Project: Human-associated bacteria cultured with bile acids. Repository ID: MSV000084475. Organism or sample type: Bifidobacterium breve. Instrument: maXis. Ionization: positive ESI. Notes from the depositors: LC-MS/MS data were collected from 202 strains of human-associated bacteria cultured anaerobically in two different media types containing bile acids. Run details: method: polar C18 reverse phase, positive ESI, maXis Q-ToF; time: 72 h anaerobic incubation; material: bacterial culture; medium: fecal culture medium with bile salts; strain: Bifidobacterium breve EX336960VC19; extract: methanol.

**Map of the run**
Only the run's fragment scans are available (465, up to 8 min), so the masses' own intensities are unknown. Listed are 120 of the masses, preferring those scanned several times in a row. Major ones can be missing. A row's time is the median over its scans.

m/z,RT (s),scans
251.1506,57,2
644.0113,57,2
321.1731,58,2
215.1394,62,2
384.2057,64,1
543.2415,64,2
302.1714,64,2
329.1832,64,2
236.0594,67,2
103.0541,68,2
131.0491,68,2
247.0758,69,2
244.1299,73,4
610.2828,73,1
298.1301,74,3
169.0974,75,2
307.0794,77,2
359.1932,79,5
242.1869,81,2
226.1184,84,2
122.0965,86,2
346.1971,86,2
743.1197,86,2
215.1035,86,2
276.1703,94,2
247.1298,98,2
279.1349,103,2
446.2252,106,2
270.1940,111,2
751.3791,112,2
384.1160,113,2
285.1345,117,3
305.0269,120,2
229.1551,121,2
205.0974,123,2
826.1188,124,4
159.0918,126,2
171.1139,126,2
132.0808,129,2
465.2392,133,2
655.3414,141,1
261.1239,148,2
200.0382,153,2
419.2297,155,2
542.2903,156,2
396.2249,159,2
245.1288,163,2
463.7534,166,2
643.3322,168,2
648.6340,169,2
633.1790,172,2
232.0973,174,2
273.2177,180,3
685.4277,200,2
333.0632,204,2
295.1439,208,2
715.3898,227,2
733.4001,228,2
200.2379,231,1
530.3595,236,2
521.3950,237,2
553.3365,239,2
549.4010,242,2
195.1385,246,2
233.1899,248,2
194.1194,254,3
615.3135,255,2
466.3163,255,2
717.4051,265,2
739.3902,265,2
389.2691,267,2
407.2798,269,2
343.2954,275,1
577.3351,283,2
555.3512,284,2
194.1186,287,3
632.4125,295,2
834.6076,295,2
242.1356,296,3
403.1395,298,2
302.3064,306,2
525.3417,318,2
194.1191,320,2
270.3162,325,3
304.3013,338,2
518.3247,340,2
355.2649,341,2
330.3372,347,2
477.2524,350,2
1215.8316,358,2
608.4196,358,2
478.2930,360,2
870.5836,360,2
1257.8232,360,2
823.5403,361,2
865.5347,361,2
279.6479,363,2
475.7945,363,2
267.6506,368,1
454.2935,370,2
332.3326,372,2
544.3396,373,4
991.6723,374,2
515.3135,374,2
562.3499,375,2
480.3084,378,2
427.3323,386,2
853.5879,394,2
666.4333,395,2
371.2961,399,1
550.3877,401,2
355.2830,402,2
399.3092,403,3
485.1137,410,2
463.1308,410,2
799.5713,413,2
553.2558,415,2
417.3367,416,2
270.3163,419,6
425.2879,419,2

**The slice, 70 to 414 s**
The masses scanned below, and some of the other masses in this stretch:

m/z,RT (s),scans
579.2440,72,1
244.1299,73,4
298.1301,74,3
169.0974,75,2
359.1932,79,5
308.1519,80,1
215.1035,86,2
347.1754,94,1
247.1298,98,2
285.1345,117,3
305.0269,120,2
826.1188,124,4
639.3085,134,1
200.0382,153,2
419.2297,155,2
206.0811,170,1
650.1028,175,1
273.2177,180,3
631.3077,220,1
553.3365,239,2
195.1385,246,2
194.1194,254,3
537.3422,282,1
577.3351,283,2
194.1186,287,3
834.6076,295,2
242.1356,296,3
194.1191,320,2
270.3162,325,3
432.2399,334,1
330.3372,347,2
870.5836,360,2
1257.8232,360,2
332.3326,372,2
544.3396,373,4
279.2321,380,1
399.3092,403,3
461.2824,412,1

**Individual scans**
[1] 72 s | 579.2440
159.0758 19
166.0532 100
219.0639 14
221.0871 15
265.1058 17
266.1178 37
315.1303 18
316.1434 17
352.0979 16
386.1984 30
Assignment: Fragment formulas: 265.1058 C12H16F3O3+, 221.0871 C12H11F2N2+, 219.0639 C12H11O4+, 159.0758 C6H11N2O3+. Level 4: C33H33F3N2O4 | [M+H]+.

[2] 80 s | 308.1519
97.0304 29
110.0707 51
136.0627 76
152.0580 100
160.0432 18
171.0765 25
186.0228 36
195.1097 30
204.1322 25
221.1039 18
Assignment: Tentatively Tebuconazole, CC(C)(C)C(O)(CCc1ccc(Cl)cc1)Cn1cncn1 (C16H22ClN3O, [M+H]+). Much of the strong signal is not assigned to this ion.

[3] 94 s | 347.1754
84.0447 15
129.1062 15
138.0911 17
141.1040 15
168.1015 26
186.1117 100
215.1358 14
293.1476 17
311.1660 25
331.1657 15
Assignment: Low-mass fragments fit 84.0447 C4H6NO+. Formula: undetermined. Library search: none.

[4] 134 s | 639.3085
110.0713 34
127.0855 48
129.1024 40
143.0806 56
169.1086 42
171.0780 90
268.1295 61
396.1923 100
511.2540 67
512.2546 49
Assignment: Low-mass fragments fit 143.0806 C6H11N2O2+, 129.1024 C6H13N2O+. Formula: undetermined. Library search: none.

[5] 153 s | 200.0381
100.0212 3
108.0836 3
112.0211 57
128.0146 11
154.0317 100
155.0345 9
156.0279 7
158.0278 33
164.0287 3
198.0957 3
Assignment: Likely formula C8H9NO3S ([M+H]+, ion C8H10NO3S+). Estimated probability 0.94. Class: Carboxylic acids and derivatives.

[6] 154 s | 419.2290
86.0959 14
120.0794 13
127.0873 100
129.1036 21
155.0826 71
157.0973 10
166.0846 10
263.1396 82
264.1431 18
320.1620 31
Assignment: Assigned ions: 263.1396 C14H19N2O3+, 157.0973 C7H13N2O2+, 127.0873 C6H11N2O+, 86.0959 C5H12N+. Likely formula C21H30N4O5 ([M+H]+, ion C21H31N4O5+). Estimated probability 0.95. Class: Polypeptides.
Chance of each structure for C21H30N4O5 [M+H]+:
CC(C)C(N)C(=O)NCC(=O)N1CCCC1C(=O)NC(Cc1ccccc1)C(=O)O (in silico) (22%)
none of these (78%)

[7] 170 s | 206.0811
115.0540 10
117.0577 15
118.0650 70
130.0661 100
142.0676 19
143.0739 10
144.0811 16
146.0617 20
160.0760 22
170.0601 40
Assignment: Mass differences fit 2 H2O to 170.0601, CH2O2 to 160.0760. The ion is C11H12NO3+. Estimated probability 0.98. Class: Indoles and derivatives. This scan alone may not settle the call.

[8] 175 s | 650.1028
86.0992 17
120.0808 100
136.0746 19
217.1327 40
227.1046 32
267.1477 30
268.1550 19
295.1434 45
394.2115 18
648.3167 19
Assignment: Low-mass fragments fit 120.0808 C8H10N+. Formula: undetermined. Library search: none.

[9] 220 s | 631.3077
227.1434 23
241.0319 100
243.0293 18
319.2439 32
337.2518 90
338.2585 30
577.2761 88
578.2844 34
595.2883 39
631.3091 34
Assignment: Assigned product ions: 595.2883 C30H47N2O6S2+, 577.2761 C30H45N2O5S2+, 319.2439 C21H35S+, 227.1434 C16H19O+. Likely formula C30H50N2O8S2 ([M+H]+, ion C30H51N2O8S2+). Estimated probability 0.91. Class: Steroids and steroid derivatives.
Chance of each structure for C30H50N2O8S2 [M+H]+:
CC(CCC(=O)NC(CSSCC(N)C(=O)O)C(=O)O)C1CCC2C3C(O)CC4CC(O)CCC4(C)C3CC(O)C12C (in silico) (23%)
none of these (77%)

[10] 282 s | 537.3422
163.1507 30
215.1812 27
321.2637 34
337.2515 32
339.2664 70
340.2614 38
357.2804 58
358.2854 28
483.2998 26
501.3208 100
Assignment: Mass differences fit 2 H2O to 501.3208, C6H12O6 to 357.2804. Fragment formulas: 501.3208 C30H45O6+, 339.2664 C24H35O+. The ion is C30H49O8+.

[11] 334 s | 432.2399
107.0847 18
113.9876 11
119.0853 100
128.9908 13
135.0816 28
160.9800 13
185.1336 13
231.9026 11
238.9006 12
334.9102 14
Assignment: Low-mass fragments fit 119.0853 C9H11+, 107.0847 C8H11+. Formula: undetermined. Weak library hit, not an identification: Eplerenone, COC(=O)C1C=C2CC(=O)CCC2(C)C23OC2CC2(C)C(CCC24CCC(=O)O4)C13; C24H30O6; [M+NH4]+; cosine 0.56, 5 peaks.

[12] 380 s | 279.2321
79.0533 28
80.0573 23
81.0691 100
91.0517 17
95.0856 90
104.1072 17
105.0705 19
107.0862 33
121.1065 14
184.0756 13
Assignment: Fragments: 107.0862 C8H11+, 95.0856 C7H11+, 81.0691 C6H9+, 79.0533 C6H7+. The ion is C18H31O2+. Estimated probability 1.00.

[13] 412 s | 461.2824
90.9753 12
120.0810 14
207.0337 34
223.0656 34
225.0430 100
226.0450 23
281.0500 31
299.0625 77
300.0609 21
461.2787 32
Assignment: Low-mass fragments fit 120.0810 C8H10N+. Formula: undetermined. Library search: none.

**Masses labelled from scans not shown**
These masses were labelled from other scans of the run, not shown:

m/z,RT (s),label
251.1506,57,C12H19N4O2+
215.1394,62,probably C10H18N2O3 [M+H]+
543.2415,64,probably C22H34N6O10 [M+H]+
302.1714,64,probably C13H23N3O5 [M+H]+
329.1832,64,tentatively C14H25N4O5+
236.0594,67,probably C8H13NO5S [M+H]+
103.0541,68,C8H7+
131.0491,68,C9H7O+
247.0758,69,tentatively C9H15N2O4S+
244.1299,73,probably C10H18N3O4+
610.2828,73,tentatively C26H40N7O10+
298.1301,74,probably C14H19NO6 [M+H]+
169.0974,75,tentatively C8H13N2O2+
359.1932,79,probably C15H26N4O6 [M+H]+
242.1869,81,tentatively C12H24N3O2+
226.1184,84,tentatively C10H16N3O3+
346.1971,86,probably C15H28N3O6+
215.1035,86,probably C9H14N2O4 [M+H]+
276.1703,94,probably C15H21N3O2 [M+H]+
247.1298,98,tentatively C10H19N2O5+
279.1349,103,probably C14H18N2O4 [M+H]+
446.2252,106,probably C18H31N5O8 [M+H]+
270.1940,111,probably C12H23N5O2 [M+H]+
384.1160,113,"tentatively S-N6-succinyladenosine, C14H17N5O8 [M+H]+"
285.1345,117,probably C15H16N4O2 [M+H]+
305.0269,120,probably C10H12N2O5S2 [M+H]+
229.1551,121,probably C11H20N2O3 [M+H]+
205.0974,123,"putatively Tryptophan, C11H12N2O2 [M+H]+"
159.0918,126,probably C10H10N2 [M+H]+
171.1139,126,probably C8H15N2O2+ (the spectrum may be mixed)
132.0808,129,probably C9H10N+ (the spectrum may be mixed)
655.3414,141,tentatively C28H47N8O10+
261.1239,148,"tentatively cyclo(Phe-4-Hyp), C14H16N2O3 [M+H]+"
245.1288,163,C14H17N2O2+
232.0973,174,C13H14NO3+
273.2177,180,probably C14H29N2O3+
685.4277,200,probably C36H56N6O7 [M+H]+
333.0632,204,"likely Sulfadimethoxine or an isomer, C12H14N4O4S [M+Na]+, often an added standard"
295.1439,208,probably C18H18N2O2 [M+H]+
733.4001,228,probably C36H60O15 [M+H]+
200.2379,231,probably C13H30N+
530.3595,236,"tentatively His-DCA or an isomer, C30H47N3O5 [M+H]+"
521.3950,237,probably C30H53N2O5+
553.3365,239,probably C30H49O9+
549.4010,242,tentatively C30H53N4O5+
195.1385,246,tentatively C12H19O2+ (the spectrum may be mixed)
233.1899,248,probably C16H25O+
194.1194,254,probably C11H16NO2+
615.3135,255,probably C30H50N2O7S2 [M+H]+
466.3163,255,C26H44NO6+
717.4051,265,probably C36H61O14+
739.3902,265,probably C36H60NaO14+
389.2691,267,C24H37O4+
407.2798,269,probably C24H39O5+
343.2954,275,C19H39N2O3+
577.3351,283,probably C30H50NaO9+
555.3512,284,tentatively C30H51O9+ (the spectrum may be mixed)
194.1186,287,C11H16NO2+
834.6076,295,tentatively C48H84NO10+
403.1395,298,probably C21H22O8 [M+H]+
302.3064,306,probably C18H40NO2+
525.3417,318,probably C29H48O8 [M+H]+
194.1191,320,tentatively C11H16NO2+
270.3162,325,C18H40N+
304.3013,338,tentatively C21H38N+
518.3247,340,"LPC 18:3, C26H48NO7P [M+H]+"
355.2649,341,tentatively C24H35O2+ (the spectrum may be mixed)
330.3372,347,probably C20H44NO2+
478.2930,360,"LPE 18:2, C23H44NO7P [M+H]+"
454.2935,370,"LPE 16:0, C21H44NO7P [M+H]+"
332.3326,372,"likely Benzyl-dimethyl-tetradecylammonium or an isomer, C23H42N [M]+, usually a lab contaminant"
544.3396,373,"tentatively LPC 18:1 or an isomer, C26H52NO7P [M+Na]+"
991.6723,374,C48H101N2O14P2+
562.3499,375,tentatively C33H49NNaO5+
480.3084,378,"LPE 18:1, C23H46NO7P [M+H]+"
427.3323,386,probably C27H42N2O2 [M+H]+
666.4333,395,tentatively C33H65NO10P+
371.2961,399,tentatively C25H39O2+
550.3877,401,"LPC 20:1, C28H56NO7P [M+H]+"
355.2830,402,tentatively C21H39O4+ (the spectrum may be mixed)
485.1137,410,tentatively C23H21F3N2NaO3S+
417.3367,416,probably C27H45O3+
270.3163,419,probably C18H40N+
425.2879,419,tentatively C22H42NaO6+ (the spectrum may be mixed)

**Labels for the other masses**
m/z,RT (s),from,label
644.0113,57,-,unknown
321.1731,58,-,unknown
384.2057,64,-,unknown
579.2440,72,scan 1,probably C33H33F3N2O4 [M+H]+
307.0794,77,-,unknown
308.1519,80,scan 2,"tentatively Tebuconazole, C16H22ClN3O [M+H]+ (the spectrum may be mixed)"
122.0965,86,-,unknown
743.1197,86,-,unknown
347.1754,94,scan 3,unknown
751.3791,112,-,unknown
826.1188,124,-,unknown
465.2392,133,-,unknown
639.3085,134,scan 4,unknown
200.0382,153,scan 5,probably C8H9NO3S [M+H]+
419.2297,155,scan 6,probably C21H30N4O5 [M+H]+
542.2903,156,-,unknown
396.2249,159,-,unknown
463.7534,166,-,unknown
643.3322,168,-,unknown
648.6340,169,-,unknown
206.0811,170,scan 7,probably C11H12NO3+
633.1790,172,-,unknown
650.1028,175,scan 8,unknown
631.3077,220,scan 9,probably C30H50N2O8S2 [M+H]+
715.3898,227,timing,probably [M+H-H2O]+ of the molecule that gives 733.4001 (C36H60O15)
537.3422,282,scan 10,probably C30H49O8+
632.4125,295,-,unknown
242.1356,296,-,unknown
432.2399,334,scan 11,unknown
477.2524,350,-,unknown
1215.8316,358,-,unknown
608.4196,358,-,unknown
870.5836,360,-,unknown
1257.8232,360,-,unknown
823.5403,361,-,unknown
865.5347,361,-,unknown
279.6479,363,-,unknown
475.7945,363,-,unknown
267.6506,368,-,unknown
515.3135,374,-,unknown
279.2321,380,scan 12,C18H31O2+
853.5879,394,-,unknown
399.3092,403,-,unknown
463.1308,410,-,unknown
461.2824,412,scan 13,unknown
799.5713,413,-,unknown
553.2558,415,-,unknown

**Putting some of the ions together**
- At 228 s, 2 masses probably come from one molecule, C36H60O15: 733.4001 [M+H]+ and 715.3898 [M+H-H2O]+.